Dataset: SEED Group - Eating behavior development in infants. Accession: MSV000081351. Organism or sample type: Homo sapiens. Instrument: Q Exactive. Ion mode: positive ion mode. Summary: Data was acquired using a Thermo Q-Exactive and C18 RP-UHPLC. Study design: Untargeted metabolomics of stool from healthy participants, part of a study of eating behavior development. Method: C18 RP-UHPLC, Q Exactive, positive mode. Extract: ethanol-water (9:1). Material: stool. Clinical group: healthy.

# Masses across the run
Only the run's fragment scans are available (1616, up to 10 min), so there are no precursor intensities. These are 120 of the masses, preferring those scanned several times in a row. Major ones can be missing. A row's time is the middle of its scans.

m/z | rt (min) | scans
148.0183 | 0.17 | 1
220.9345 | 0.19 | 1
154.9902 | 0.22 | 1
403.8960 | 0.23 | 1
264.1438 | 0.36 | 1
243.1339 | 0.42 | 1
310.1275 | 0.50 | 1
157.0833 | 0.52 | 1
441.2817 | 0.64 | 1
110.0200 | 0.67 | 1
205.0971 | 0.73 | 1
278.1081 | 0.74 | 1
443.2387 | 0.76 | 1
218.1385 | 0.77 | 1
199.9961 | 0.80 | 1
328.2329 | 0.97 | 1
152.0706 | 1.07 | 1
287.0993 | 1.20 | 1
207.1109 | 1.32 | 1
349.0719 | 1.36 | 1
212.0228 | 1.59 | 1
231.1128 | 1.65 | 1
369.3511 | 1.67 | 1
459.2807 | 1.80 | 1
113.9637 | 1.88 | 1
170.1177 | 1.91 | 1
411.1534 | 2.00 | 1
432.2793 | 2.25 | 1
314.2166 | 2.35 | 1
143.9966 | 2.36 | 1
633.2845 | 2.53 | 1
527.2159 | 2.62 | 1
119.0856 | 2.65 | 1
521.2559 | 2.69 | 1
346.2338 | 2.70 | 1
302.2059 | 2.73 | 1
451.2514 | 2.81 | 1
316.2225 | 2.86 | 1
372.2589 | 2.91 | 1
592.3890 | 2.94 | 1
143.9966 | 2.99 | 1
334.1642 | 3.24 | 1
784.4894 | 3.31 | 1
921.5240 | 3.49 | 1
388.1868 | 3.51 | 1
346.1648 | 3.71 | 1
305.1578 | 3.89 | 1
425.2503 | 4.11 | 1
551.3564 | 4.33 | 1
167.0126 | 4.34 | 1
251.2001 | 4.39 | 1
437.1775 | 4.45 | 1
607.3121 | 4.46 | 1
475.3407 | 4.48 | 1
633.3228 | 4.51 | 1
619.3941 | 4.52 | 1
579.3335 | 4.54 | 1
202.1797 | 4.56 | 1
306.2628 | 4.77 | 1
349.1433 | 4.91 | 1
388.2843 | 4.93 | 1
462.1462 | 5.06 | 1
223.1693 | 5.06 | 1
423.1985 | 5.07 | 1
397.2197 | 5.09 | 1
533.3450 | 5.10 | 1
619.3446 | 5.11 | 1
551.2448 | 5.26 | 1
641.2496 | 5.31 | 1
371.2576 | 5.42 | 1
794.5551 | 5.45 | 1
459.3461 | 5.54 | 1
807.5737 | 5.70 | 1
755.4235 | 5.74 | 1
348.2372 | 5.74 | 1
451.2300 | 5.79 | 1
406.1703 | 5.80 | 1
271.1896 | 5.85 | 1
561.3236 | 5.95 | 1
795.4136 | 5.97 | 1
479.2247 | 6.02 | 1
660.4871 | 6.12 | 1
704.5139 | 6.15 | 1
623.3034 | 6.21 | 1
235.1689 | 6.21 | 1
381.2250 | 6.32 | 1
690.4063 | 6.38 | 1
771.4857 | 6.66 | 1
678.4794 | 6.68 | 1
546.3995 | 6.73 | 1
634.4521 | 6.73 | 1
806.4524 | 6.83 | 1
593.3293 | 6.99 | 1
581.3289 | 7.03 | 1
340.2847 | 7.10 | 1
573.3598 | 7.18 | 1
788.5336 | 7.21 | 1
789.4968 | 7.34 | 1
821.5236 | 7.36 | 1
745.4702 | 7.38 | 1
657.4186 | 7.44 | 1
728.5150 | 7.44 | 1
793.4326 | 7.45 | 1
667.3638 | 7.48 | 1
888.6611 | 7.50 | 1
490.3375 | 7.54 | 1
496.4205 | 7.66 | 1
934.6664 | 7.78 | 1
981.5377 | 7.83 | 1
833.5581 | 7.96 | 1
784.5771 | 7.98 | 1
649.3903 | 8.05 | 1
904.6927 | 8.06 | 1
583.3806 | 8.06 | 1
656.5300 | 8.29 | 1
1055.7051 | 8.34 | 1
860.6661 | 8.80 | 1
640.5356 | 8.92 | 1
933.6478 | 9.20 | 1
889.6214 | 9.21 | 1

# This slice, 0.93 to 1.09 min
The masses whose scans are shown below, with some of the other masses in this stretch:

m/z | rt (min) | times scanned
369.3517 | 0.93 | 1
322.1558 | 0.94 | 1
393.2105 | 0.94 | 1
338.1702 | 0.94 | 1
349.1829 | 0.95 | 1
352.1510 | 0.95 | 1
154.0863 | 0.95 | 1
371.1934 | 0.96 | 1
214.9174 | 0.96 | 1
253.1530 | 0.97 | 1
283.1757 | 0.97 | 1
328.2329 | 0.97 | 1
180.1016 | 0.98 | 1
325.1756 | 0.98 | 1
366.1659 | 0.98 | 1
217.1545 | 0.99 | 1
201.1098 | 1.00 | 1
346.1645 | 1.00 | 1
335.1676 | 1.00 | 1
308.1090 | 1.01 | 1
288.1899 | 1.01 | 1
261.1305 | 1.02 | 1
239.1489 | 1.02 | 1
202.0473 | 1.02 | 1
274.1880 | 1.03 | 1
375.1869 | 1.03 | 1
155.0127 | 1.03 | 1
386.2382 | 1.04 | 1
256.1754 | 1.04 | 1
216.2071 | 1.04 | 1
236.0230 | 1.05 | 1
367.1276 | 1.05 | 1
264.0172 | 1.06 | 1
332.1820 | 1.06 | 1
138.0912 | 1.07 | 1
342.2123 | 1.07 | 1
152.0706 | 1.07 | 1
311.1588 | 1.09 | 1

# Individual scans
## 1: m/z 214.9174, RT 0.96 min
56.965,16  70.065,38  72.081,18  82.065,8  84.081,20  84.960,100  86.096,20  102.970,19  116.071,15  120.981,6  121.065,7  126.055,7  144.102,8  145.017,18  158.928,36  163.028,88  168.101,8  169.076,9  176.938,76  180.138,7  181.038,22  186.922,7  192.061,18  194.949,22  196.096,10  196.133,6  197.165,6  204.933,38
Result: No formula scored well. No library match.

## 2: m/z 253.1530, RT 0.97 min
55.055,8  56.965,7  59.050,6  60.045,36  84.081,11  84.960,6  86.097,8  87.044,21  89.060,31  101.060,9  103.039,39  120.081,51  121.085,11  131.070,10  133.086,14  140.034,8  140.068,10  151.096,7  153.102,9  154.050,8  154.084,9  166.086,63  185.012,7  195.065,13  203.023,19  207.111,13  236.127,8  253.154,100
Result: Ion C11H22N2NaO3+, likely [M+Na]+ of C11H22N2O3; structure open. (p = 0.89). Likely class: Carboxylic acids and derivatives.
Assigned peaks: 253.154 precursor; 207.111 C9H16N2NaO2+ loss of C2H6O; 166.086 C9H12NO2+; 154.084 C6H13NNaO2+ loss of C5H9NO; 153.102 C8H13N2O+; 140.068 C5H11NNaO2+; 131.070 C6H11O3+; 120.081 C8H10N+; 103.039 C4H7O3+; 101.060 C5H9O2+; 87.044 C4H7O2+; 86.097 C5H12N+; 84.081 C5H10N+; 60.045 C2H6NO+; 59.050 C3H7O+; 55.055 C4H7+

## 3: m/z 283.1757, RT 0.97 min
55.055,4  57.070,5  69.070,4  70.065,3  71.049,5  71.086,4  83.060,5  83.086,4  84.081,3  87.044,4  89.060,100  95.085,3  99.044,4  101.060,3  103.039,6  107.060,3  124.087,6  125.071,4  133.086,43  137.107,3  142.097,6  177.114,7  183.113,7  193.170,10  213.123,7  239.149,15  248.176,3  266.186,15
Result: [M+H]+ of C12H26O7; best candidate, uncertain: Hexaethylene glycol, OCCOCCOCCOCCOCCOCCO. (p = 0.58).
Structure candidates for C12H26O7 [M+H]+, most likely first: Hexaethylene glycol, OCCOCCOCCOCCOCCOCCO, p=0.58; other, p=0.42
Assigned peaks: 239.149 C10H23O6+ loss of C2H4O; 103.039 C4H7O3+; 89.060 C4H9O2+; 71.086 C5H11+; 71.049 C4H7O+; 57.070 C4H9+

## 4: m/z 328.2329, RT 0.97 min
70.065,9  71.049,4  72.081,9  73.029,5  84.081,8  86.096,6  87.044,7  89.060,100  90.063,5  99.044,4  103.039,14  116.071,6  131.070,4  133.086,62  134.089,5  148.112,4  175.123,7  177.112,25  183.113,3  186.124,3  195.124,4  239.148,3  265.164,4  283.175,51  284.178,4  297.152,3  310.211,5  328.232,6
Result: Ion C14H34NO7+, likely [M+NH4]+ of C14H30O7; structure open. (p = 0.85).
Structure candidates for C14H30O7 [M+NH4]+, most likely first: CCOCCOCCOCCOCCOCCOCCO, p=0.38; CCC(O)COCCOCCOCCOCCOCCO, p=0.04; other, p=0.58
Assigned peaks: 328.232 precursor; 283.175 C12H27O7+ loss of C2H7N; 177.112 C8H17O4+; 103.039 C4H7O3+; 89.060 C4H9O2+; 87.044 C4H7O2+; 73.029 C3H5O2+; 71.049 C4H7O+

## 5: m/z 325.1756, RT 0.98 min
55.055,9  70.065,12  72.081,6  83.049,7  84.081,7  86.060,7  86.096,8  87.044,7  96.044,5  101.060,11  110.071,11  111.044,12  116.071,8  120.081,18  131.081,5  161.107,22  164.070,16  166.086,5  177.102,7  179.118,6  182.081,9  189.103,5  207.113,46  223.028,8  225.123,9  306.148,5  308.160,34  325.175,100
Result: Ion formula probably C16H25N2O5+. (p = 0.59).
Assigned peaks: 325.175 precursor; 225.123 C11H17N2O3+; 207.113 C11H15N2O2+; 189.103 C11H13N2O+; 182.081 C9H12NO3+; 179.118 C10H15N2O+; 177.102 C10H13N2O+; 166.086 C9H12NO2+; 164.070 C9H10NO2+; 161.107 C10H13N2+; 131.081 C5H11N2O2+; 120.081 C8H10N+; 116.071 C5H10NO2+; 111.044 C6H7O2+; 101.060 C5H9O2+; 96.044 C5H6NO+; 87.044 C4H7O2+; 86.096 C5H12N+; 86.060 C4H8NO+; 84.081 C5H10N+; 83.049 C5H7O+; 72.081 C4H10N+; 70.065 C4H8N+; 55.055 C4H7+

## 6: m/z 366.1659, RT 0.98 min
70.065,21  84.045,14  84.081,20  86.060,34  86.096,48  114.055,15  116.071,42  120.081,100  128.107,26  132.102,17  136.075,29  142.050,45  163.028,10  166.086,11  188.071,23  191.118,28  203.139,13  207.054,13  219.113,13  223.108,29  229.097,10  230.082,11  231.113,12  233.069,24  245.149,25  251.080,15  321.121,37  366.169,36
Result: Ion C17H24N3O6+, likely [M+H]+ of C17H23N3O6; structure open. (p = 0.75).
Structure candidates for C17H23N3O6 [M+H]+, most likely first: Ala-Phe-Glu, CC(N)C(=O)NC(Cc1ccccc1)C(=O)NC(CCC(=O)O)C(=O)O, p=0.19; Phe-Ala-Glu, CC(NC(=O)C(N)Cc1ccccc1)C(=O)NC(CCC(=O)O)C(=O)O, p=0.10; other, p=0.71
Assigned peaks: 366.169 precursor; 321.121 C16H19NO6+•; 251.080 C12H13NO5+•; 245.149 C11H21N2O4+; 233.069 C12H11NO4+•; 231.113 C13H15N2O2+; 230.082 C13H12NO3+; 229.097 C13H13N2O2+; 223.108 C11H15N2O3+; 219.113 C12H15N2O2+; 203.139 C9H19N2O3+; 191.118 C11H15N2O+; 188.071 C11H10NO2+; 166.086 C9H12NO2+; 142.050 C6H8NO3+; 136.075 C8H10NO+; 132.102 C6H14NO2+; 128.107 C7H14NO+; 120.081 C8H10N+; 116.071 C5H10NO2+; 114.055 C5H8NO2+; 86.096 C5H12N+; 86.060 C4H8NO+; 84.081 C5H10N+; 84.045 C4H6NO+; 70.065 C4H8N+

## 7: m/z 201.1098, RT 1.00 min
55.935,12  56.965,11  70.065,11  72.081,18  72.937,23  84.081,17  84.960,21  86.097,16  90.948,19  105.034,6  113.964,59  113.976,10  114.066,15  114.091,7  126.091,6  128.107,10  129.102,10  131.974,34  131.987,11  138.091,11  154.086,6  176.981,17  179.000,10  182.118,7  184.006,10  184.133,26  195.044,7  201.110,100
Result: Low-mass fragments fit 154.086 C8H12NO2+, 128.107 C7H14NO+, 126.091 C7H12NO+, 84.081 C5H10N+, 72.081 C4H10N+, 70.065 C4H8N+. No formula scored well. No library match.

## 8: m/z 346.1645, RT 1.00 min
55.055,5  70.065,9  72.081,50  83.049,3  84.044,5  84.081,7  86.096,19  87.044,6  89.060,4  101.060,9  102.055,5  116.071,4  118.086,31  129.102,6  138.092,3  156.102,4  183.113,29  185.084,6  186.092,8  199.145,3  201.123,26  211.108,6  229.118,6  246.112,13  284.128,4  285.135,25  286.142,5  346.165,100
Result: Low-mass fragments fit 138.092 C8H12NO+, 118.086 C5H12NO2+, 116.071 C5H10NO2+, 102.055 C4H8NO2+, 101.060 C5H9O2+, 89.060 C4H9O2+, 87.044 C4H7O2+, 86.096 C5H12N+, 84.081 C5H10N+, 84.044 C4H6NO+, 83.049 C5H7O+, 72.081 C4H10N+, 70.065 C4H8N+, 55.055 C4H7+. No formula scored well. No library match.

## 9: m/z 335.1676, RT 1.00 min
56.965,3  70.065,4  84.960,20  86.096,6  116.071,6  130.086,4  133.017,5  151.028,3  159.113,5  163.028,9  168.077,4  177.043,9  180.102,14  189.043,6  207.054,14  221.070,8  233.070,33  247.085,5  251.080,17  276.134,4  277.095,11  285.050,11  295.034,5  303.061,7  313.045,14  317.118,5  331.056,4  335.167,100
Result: Low-mass fragments fit 130.086 C6H12NO2+, 116.071 C5H10NO2+, 86.096 C5H12N+, 70.065 C4H8N+. No formula scored well. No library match.

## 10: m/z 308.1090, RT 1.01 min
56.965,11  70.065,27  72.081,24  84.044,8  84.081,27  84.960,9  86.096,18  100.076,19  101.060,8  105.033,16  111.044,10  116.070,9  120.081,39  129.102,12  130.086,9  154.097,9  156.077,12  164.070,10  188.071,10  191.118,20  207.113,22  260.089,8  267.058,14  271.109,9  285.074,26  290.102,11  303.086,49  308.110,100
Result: Low-mass fragments fit 120.081 C8H10N+, 116.070 C5H10NO2+, 101.060 C5H9O2+, 100.076 C5H10NO+, 86.096 C5H12N+, 84.081 C5H10N+, 84.044 C4H6NO+, 72.081 C4H10N+, 70.065 C4H8N+. No formula scored well. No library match.

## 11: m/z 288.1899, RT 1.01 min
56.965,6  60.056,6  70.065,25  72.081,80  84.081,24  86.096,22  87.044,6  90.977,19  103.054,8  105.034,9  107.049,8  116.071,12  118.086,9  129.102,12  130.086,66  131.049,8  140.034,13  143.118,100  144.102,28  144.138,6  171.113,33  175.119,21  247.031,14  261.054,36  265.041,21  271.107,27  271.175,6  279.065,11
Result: Ion formula probably C13H26N3O4+. This scan alone may not settle the call. (p = 0.85).
Structure candidates for C13H25N3O4 [M+H]+, most likely first: Gly-Val-Ile, CCC(C)C(NC(=O)C(NC(=O)CN)C(C)C)C(=O)O, p=0.10; Gly-Val-Leu, CC(C)CC(NC(=O)C(NC(=O)CN)C(C)C)C(=O)O, p=0.05; Gly-Ile-Val, CCC(C)C(NC(=O)CN)C(=O)NC(C(=O)O)C(C)C, p=0.05; other, p=0.80
Assigned peaks: 171.113 C8H15N2O2+; 144.138 C8H18NO+; 144.102 C7H14NO2+; 143.118 C7H15N2O+; 140.034 C6H6NO3+; 131.049 C9H7O+; 130.086 C6H12NO2+; 129.102 C6H13N2O+; 118.086 C5H12NO2+; 116.071 C5H10NO2+; 107.049 C7H7O+; 105.034 C7H5O+; 103.054 C8H7+; 87.044 C4H7O2+; 86.096 C5H12N+; 84.081 C5H10N+; 72.081 C4H10N+; 70.065 C4H8N+

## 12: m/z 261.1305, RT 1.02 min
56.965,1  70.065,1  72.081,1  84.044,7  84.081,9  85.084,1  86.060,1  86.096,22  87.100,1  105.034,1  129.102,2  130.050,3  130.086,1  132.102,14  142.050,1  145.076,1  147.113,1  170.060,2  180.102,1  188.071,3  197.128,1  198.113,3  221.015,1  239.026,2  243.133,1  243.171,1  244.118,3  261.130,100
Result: Low-mass fragments fit 132.102 C6H14NO2+, 129.102 C6H13N2O+, 86.096 C5H12N+, 84.081 C5H10N+, 84.044 C4H6NO+. No formula scored well. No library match.

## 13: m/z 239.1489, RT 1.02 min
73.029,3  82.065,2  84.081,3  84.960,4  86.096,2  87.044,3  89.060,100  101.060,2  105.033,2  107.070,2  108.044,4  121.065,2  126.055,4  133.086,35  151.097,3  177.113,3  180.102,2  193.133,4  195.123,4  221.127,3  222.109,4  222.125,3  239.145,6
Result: [M+H]+ of C10H22O6; probably pentaethylene glycol, OCCOCCOCCOCCOCCO or a near isomer. (p = 0.78).
Structure candidates for C10H22O6 [M+H]+, most likely first: pentaethylene glycol, OCCOCCOCCOCCOCCO, p=0.43; other, p=0.57
Assigned peaks: 195.123 C8H19O5+ loss of C2H4O; 89.060 C4H9O2+

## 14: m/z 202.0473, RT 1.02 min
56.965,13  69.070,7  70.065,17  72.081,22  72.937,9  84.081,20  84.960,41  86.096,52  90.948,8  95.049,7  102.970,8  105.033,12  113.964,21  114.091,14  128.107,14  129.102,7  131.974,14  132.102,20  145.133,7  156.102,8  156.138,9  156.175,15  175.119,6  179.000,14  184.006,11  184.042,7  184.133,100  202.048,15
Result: Ion formula probably C9H9NNaO3+. Much of the strong signal is not assigned to this ion.

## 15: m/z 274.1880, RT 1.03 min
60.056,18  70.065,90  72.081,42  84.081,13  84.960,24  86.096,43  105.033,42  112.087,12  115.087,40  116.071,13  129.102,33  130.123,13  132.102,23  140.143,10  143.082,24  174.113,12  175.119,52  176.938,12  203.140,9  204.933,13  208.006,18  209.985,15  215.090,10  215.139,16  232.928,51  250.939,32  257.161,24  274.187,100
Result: Ion C11H24N5O3+, likely [M+H]+ of C11H23N5O3; structure open. (p = 0.90).
Assigned peaks: 274.187 precursor; 257.161 C11H21N4O3+ loss of NH3; 215.139 C10H19N2O3+ loss of CH5N3; 203.140 C9H19N2O3+ loss of C2H5N3; 175.119 C6H15N4O2+ loss of C5H9NO; 174.113 C8H16NO3+; 143.082 C6H11N2O2+; 140.143 C9H18N+; 132.102 C6H14NO2+; 130.123 C7H16NO+; 129.102 C6H13N2O+; 116.071 C5H10NO2+; 115.087 C5H11N2O+; 112.087 C5H10N3+; 105.033 C7H5O+; 86.096 C5H12N+; 84.081 C5H10N+; 72.081 C4H10N+; 70.065 C4H8N+

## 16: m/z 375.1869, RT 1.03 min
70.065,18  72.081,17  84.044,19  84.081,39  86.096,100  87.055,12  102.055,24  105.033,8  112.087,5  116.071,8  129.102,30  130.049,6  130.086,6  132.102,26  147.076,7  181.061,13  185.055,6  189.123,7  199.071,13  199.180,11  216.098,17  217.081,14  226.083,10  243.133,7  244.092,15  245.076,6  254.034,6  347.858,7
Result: Ion C15H27N4O7+, likely [M+H]+ of C15H26N4O7; structure open. (p = 0.95).
Structure candidates for C15H26N4O7 [M+H]+, most likely first: Asn-Glu-Ile, CCC(C)C(NC(=O)C(CCC(=O)O)NC(=O)C(N)CC(N)=O)C(=O)O, p=0.09; Asn-Glu-Leu, CC(C)CC(NC(=O)C(CCC(=O)O)NC(=O)C(N)CC(N)=O)C(=O)O, p=0.06; other, p=0.85
Assigned peaks: 245.076 C9H13N2O6+; 244.092 C9H14N3O5+; 243.133 C11H19N2O4+; 217.081 C8H13N2O5+; 216.098 C8H14N3O4+; 199.180 C11H23N2O+; 199.071 C8H11N2O4+; 189.123 C8H17N2O3+; 185.055 C7H9N2O4+; 181.061 C8H9N2O3+; 147.076 C5H11N2O3+; 132.102 C6H14NO2+; 130.086 C6H12NO2+; 130.049 C5H8NO3+; 129.102 C6H13N2O+; 116.071 C5H10NO2+; 112.087 C5H10N3+; 105.033 C7H5O+; 102.055 C4H8NO2+; 87.055 C3H7N2O+; 86.096 C5H12N+; 84.081 C5H10N+; 84.044 C4H6NO+; 72.081 C4H10N+; 70.065 C4H8N+

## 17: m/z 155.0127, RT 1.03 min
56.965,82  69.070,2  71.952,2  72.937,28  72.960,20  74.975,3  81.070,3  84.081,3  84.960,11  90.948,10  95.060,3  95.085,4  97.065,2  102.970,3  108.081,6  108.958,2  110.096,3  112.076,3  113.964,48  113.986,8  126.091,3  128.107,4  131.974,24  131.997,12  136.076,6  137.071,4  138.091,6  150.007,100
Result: Reads as calcium adduct ion (CaC4H7N2O2+). (p = 0.69)

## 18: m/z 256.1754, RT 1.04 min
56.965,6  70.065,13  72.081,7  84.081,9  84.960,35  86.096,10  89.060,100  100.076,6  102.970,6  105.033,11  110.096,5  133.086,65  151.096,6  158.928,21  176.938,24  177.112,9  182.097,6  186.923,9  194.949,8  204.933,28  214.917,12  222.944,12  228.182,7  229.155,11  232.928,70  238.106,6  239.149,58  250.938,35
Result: Elutes with scan 13, and the two masses fit one molecule, C10H22O6, as [M+H]+ there and [M+NH4]+ here. [M+NH4]+ of C10H22O6; best candidate, uncertain: pentaethylene glycol, OCCOCCOCCOCCOCCO. (p = 0.58).
Structure candidates for C10H22O6 [M+NH4]+, most likely first: pentaethylene glycol, OCCOCCOCCOCCOCCO, p=0.58; other, p=0.42
Assigned peaks: 239.149 C10H23O6+ loss of NH3; 177.112 C8H17O4+; 151.096 C6H15O4+; 105.033 C7H5O+; 89.060 C4H9O2+

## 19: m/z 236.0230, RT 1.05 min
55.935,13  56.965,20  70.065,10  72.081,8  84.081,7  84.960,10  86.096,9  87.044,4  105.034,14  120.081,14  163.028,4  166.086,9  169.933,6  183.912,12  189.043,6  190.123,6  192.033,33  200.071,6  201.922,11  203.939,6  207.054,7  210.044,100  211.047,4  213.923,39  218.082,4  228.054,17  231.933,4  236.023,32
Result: Neutral losses: CO2 to 192.033. Low-mass fragments fit 84.081 C5H10N+, 70.065 C4H8N+. No formula scored well. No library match.

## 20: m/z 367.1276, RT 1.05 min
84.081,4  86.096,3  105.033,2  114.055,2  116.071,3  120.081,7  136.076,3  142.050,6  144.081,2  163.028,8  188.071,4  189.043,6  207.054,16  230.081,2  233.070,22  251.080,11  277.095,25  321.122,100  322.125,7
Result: Neutral losses: CH2O2 to 321.122. Low-mass fragments fit 142.050 C6H8NO3+, 120.081 C8H10N+. Candidate ion formulas, none certain: C12H23N4O7S+, score 0.43. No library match.

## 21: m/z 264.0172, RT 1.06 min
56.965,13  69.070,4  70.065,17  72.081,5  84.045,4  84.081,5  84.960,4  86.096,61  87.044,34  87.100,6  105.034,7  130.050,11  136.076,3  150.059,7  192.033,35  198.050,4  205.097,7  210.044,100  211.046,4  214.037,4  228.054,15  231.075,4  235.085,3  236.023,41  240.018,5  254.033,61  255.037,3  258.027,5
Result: Neutral losses: CO to 236.023. Low-mass fragments fit 130.050 C5H8NO3+, 87.044 C4H7O2+, 70.065 C4H8N+. No formula scored well. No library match.

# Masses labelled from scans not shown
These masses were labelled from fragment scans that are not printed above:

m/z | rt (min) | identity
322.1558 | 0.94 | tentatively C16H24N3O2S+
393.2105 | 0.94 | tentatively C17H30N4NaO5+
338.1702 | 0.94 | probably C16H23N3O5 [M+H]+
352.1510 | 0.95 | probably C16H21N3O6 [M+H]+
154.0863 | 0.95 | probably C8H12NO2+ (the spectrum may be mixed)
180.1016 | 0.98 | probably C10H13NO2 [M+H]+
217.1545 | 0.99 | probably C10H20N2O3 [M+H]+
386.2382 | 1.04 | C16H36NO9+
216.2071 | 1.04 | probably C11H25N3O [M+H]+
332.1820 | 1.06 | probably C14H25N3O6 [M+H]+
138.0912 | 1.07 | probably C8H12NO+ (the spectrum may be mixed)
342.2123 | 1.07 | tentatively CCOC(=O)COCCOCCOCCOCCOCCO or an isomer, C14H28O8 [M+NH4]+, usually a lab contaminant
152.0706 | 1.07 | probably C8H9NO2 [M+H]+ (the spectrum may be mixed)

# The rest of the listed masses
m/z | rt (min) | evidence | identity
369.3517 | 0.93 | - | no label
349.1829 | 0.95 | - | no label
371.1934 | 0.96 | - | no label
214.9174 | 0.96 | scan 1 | no label
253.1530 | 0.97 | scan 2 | probably C11H22N2O3 [M+Na]+
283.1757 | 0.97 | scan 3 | tentatively Hexaethylene glycol, C12H26O7 [M+H]+, usually a lab contaminant
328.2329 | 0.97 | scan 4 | probably C14H30O7 [M+NH4]+
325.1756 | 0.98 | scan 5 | tentatively C16H25N2O5+
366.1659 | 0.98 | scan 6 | probably C17H23N3O6 [M+H]+
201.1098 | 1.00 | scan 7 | no label
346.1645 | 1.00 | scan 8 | no label
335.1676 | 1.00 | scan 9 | no label
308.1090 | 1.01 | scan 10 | no label
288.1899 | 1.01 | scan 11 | tentatively C13H26N3O4+
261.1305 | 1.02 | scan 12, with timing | probably [M+Na]+ of the molecule that gives 239.1489 (likely pentaethylene glycol or an isomer), usually a lab contaminant
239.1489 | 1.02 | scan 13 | likely pentaethylene glycol or an isomer, C10H22O6 [M+H]+, usually a lab contaminant
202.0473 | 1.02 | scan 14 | tentatively C9H9NNaO3+ (the spectrum may be mixed)
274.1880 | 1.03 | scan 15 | probably C11H23N5O3 [M+H]+
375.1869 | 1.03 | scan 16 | probably C15H26N4O7 [M+H]+
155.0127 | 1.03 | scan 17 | probably a calcium adduct ion
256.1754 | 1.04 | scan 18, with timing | probably [M+NH4]+ of the molecule that gives 239.1489 (likely pentaethylene glycol or an isomer), usually a lab contaminant
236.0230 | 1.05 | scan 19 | no label
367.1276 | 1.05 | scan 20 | no label
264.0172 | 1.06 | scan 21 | no label
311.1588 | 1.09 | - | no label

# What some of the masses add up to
- At 1.02 min, 3 masses probably come from one molecule, likely pentaethylene glycol or an isomer (C10H22O6), usually a lab contaminant: 239.1489 [M+H]+, 261.1305 [M+Na]+ and 256.1754 [M+NH4]+.